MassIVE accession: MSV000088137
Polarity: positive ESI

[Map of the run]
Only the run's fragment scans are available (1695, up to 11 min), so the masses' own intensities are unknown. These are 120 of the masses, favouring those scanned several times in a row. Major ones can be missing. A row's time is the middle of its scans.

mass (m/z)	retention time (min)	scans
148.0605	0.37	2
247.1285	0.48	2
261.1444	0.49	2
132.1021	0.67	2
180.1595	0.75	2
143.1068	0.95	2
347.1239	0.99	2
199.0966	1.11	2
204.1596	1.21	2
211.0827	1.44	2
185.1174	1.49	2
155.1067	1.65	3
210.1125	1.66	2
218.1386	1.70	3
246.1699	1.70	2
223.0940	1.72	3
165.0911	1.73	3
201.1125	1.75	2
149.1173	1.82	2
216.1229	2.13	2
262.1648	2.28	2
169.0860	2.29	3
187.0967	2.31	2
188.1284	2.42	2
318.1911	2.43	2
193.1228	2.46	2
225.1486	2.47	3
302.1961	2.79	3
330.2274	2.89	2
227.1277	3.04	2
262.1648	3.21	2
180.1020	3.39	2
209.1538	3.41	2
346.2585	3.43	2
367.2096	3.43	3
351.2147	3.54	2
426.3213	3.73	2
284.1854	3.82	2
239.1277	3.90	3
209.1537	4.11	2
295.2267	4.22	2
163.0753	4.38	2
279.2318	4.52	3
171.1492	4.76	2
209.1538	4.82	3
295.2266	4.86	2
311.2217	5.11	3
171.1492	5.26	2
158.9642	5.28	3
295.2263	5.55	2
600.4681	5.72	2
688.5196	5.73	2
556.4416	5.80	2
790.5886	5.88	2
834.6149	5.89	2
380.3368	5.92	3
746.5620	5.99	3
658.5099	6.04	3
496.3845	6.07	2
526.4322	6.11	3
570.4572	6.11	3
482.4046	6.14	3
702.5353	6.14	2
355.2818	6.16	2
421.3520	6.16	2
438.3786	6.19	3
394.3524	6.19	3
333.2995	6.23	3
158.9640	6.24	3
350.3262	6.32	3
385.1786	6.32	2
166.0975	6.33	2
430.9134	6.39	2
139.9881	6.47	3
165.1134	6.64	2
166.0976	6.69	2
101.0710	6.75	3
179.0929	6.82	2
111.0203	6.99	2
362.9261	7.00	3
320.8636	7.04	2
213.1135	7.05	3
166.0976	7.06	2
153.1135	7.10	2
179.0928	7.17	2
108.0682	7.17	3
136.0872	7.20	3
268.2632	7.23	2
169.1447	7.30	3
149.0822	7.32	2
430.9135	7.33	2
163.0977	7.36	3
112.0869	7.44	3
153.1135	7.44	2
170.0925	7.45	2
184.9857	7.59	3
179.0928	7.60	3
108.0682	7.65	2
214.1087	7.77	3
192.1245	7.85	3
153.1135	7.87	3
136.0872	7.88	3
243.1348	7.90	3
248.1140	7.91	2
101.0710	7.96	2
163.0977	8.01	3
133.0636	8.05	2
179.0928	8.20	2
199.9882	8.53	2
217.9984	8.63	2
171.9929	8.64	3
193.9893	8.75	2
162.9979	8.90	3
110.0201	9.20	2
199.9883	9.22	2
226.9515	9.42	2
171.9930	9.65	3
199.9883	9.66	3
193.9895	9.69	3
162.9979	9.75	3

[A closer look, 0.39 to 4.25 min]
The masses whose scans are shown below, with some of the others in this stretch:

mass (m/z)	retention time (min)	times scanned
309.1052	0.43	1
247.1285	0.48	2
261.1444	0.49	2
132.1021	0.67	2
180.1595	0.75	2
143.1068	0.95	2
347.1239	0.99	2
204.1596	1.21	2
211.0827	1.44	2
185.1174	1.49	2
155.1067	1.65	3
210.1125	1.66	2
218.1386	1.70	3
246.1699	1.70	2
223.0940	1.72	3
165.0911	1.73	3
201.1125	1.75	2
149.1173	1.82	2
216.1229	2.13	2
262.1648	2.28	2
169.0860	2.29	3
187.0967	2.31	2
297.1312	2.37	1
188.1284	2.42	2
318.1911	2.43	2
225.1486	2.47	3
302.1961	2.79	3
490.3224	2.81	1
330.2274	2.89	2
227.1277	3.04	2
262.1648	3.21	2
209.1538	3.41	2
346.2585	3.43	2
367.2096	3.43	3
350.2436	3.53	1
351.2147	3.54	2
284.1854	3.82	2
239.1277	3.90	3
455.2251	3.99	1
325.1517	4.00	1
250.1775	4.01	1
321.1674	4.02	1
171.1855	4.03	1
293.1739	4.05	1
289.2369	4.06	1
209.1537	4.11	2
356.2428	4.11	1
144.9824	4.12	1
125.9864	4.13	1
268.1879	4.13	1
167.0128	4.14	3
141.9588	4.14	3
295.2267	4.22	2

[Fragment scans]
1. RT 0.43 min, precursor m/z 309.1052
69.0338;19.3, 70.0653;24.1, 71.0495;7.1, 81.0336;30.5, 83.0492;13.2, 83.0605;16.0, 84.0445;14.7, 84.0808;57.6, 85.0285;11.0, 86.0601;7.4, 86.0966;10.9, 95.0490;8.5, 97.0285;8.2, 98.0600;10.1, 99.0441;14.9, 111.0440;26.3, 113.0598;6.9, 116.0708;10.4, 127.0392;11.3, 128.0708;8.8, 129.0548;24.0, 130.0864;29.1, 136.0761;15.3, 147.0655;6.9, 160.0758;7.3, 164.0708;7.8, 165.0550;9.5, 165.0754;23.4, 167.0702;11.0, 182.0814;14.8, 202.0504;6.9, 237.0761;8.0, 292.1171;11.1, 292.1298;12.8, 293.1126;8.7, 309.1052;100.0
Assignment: Ion C12H18N2NaO6+, likely [M+Na]+ of C12H18N2O6; structure open. Another ion of the same compound would help confirm this.

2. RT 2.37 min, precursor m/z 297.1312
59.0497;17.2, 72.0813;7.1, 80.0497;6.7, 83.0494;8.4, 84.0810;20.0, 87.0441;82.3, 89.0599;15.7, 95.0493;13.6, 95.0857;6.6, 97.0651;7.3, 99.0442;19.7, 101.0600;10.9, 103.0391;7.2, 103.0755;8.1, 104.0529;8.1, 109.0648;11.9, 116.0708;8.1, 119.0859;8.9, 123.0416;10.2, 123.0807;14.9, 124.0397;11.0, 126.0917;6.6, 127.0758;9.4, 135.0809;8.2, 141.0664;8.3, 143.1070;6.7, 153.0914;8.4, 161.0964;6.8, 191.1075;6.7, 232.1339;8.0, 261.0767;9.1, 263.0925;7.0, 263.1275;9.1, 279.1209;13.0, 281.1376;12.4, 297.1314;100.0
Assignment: Losses from the precursor: H2O to 279.1209. Small ions: 99.0442 C5H7O2+, 89.0599 C4H9O2+, 87.0441 C4H7O2+, 84.0810 C5H10N+, 59.0497 C3H7O+. Commonly read as 89.0599 (polyethylene glycol unit), 84.0810 (lysine or pipecolate immonium), though other structures fit. No confident formula. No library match.

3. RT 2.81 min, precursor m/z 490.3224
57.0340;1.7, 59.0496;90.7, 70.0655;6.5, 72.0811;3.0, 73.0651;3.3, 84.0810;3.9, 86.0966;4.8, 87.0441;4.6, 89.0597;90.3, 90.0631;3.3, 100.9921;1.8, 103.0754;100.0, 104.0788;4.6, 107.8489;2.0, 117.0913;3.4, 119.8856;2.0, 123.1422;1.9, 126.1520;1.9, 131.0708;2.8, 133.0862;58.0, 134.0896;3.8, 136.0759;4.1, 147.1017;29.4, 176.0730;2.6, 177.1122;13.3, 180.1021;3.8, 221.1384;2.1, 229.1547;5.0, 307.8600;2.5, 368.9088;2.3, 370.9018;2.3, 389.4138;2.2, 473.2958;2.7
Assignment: [M+NH4]+ of C21H44O11, probably COCCOCCOCCOCCOCCOCCOCCOCCOCCOCCO. Class: Organooxygen compounds.
Ranked candidates for C21H44O11 [M+NH4]+: COCCOCCOCCOCCOCCOCCOCCOCCOCCOCCO, p=72%; not listed, p=28%

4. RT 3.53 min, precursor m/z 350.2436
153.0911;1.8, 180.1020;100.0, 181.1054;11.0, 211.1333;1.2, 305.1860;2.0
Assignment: Ranked ion formulas (unconfirmed): C19H32N3O3+ 0.69. Top candidate: [M+H]+ of C19H31N3O3. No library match.

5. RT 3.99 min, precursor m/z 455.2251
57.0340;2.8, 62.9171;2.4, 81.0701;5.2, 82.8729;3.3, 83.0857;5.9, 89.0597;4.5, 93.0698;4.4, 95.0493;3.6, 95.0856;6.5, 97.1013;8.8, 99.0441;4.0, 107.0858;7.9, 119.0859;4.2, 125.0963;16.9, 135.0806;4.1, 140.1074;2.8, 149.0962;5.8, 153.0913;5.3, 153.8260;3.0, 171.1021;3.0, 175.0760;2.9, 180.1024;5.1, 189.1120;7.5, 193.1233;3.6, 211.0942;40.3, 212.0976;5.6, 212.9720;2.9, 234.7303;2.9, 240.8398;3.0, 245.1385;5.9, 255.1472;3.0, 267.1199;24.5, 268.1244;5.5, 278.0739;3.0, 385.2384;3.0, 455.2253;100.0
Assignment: Best ion formula, uncertain: C21H36NaO9+.

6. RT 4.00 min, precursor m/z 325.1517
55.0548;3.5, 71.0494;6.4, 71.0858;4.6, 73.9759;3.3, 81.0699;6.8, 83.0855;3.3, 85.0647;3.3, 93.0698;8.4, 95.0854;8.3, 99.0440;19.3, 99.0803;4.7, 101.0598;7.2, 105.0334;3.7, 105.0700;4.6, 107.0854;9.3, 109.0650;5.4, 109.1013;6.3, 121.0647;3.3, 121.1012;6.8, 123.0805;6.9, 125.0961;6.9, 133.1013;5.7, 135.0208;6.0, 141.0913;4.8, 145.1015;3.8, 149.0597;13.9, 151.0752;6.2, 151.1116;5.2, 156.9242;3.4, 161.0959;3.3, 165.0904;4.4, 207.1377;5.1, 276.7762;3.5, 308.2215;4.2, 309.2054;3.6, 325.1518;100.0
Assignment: Ion C17H22N2NaO3+, likely [M+Na]+ of C17H22N2O3; structure open. Another ion of the same compound would help confirm this.

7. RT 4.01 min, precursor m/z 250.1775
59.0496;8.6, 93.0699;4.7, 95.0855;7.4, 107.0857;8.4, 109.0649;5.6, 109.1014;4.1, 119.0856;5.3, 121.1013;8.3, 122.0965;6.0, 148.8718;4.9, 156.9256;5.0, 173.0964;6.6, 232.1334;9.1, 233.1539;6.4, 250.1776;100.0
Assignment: Composition C13H25NNaO2+; not identified further. Another ion of the same compound would help confirm this.

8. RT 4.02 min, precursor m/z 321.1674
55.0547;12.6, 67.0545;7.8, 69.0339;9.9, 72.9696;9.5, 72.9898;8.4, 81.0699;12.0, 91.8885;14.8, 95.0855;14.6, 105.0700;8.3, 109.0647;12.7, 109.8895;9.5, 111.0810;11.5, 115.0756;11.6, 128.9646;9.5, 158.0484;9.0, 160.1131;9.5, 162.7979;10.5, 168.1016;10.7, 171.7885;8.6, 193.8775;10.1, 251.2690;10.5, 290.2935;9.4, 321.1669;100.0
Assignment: Composition C16H26NaO5+; not identified further. Another ion of the same compound would help confirm this.

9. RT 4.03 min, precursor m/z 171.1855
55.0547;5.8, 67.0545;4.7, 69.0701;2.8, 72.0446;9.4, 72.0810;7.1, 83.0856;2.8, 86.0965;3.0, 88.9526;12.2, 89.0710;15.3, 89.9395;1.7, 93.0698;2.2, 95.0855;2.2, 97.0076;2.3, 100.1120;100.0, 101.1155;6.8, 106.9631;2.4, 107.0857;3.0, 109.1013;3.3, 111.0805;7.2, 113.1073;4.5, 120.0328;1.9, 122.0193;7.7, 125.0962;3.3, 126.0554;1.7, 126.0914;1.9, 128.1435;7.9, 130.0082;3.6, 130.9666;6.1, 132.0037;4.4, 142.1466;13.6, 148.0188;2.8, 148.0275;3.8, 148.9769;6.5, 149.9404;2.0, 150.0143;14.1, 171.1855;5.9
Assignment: Ion C10H23N2+, likely [M+H]+ of C10H22N2; structure open.

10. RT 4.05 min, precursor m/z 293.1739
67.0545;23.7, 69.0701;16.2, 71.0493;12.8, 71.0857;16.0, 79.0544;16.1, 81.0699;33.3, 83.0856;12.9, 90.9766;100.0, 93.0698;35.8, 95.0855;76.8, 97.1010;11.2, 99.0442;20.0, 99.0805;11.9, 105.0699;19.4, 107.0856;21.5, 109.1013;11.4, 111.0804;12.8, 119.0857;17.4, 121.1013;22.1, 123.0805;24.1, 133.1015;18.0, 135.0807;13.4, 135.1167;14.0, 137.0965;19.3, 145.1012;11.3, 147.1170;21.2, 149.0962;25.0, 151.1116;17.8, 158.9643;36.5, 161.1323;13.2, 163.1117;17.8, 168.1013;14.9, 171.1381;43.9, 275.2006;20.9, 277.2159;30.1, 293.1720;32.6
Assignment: Losses from the precursor: C5H8O4 to 161.1323, C6H10O4 to 147.1170. Best ion formula, uncertain: C17H25O4+. May be an in-source fragment.

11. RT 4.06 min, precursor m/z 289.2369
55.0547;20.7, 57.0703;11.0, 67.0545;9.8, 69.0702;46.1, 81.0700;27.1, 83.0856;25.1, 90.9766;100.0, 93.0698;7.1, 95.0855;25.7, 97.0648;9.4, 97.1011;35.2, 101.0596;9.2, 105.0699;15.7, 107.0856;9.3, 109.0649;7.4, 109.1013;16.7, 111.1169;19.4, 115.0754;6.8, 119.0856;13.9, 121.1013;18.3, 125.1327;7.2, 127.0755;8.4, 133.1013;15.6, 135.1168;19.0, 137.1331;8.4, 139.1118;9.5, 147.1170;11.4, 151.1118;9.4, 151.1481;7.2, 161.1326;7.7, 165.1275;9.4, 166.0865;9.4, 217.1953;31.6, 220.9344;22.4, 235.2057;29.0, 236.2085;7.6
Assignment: Losses from the precursor: 3 H2O to 235.2057. Composition C16H33O4+; not identified further. Class: Fatty Acyls.

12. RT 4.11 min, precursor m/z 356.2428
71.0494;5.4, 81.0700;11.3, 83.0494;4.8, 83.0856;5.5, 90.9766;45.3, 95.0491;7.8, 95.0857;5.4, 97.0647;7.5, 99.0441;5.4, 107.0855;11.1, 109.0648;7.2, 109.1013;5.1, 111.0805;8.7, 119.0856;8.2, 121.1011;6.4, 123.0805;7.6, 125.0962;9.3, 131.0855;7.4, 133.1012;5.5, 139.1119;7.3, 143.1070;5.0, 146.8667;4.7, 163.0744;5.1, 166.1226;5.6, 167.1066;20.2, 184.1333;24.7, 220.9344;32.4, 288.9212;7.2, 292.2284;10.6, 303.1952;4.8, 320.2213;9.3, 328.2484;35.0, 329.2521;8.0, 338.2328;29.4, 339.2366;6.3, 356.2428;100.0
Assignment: Losses from the precursor: H2O to 338.2328, CO to 328.2484, 2 H2O to 320.2213. Best ion formula, uncertain: C19H34NO5+.

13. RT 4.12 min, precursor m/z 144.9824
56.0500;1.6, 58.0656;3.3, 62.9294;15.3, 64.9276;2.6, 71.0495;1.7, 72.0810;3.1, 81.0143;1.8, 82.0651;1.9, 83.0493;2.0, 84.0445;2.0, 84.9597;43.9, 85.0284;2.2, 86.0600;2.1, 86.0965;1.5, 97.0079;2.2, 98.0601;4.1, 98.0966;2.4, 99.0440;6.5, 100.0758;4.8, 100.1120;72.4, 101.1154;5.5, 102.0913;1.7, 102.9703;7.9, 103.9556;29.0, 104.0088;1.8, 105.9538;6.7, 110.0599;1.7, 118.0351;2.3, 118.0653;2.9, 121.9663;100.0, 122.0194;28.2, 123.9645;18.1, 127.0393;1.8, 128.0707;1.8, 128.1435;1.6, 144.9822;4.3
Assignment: Reads as inorganic or metal-containing ion. A better scan would help confirm this.

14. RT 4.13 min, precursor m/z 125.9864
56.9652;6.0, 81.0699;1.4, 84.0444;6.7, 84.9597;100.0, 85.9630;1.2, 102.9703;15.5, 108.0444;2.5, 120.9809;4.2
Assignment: Reads as calcium adduct ion (CaC3H4NO2+).

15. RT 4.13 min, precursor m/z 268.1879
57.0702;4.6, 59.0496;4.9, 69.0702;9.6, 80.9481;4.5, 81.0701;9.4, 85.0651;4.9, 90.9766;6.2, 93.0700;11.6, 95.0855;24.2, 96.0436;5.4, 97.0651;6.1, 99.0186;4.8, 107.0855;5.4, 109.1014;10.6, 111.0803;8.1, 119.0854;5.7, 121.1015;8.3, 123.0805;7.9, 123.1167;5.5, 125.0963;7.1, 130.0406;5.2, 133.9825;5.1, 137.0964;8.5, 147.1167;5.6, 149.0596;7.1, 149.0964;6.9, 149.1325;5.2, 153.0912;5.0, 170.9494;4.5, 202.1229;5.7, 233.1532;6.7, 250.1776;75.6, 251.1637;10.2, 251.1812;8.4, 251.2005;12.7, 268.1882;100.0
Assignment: Losses from the precursor: H2O to 250.1776. Small ions: 85.0651 C5H9O+, 69.0702 C5H9+, 59.0496 C3H7O+, 57.0702 C4H9+. Ranked ion formulas (unconfirmed): C13H27NNaO3+ 0.20. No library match.

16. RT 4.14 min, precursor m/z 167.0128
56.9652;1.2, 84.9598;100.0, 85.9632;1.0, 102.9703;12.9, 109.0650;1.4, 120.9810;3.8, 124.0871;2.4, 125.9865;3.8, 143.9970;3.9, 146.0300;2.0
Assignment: Reads as inorganic or metal-containing ion.

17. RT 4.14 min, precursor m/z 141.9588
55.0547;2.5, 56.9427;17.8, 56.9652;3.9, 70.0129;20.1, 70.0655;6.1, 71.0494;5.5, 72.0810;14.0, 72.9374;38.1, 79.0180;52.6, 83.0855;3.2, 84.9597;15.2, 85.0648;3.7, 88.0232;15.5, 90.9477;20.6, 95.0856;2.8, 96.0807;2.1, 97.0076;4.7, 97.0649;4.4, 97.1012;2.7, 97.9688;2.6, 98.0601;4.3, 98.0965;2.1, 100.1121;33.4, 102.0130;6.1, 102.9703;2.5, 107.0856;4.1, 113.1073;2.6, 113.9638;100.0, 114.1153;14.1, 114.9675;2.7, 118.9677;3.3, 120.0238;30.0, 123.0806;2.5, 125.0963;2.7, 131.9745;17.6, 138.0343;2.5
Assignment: Reads as iron adduct ion (FeC3H4NO2+).

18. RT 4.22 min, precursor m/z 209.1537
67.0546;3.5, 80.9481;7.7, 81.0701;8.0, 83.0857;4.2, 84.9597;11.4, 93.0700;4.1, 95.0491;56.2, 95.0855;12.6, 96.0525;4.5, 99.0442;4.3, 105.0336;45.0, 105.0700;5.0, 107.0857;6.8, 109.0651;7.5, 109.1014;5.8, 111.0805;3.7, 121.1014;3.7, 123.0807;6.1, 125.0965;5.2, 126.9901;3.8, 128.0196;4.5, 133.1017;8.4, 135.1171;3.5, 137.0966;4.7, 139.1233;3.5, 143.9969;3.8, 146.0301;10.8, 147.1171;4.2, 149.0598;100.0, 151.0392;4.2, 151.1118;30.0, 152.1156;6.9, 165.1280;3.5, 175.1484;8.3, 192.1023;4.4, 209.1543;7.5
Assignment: Best ion formula, uncertain: C13H21O2+.

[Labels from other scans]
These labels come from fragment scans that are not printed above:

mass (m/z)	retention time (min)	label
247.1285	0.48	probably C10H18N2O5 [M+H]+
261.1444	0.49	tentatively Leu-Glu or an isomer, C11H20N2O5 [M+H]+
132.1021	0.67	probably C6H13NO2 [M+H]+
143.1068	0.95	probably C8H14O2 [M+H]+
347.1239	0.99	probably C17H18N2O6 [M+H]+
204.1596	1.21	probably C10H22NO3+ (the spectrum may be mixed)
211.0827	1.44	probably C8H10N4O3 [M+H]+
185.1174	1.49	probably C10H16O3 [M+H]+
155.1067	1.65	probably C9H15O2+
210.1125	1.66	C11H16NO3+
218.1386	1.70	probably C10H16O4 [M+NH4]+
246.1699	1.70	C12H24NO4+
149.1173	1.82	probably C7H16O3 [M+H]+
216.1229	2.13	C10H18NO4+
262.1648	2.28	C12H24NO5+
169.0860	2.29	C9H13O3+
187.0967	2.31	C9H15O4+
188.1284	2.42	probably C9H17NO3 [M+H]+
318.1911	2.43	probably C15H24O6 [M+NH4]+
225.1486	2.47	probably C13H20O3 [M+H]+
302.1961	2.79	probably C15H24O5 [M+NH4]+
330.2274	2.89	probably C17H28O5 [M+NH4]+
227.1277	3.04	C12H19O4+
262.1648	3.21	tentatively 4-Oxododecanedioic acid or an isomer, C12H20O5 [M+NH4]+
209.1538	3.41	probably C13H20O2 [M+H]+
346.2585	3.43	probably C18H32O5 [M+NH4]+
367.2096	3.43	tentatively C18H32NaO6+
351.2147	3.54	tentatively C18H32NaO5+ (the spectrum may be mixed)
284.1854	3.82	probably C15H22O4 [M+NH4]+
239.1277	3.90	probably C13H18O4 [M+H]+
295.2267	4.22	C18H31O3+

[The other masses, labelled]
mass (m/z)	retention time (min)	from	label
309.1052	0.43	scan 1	probably C12H18N2O6 [M+Na]+
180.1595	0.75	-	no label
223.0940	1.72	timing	probably [M+Na]+ of the molecule that gives 218.1386 (C10H16O4)
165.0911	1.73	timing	probably [M+H-2H2O]+ of the molecule that gives 218.1386 (C10H16O4)
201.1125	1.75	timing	probably [M+H]+ of the molecule that gives 218.1386 (C10H16O4)
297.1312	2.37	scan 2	no label
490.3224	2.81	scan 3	likely COCCOCCOCCOCCOCCOCCOCCOCCOCCOCCO, C21H44O11 [M+NH4]+, usually a lab contaminant
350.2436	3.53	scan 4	no label
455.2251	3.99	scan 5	tentatively C21H36NaO9+
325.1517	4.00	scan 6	probably C17H22N2O3 [M+Na]+
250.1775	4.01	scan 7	probably C13H25NNaO2+
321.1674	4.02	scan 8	probably C16H26NaO5+
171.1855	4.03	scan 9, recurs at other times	probably C10H22N2 [M+H]+ (perhaps background, or a peak's tail)
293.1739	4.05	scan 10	tentatively C17H25O4+
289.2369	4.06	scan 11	C16H33O4+
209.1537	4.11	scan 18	tentatively C13H21O2+
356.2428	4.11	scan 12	tentatively C19H34NO5+
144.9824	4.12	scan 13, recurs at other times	probably an inorganic or metal-containing ion (perhaps background, or a peak's tail)
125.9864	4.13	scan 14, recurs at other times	probably a calcium adduct ion (perhaps background, or a peak's tail)
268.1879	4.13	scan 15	no label
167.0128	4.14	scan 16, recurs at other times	probably an inorganic or metal-containing ion (perhaps background, or a peak's tail)
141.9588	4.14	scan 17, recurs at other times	probably an iron adduct ion (perhaps background, or a peak's tail)

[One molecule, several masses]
- At 1.70 min, 4 masses probably come from one molecule, C10H16O4: 218.1386 [M+NH4]+, 201.1125 [M+H]+, 223.0940 [M+Na]+ and 165.0911 [M+H-2H2O]+.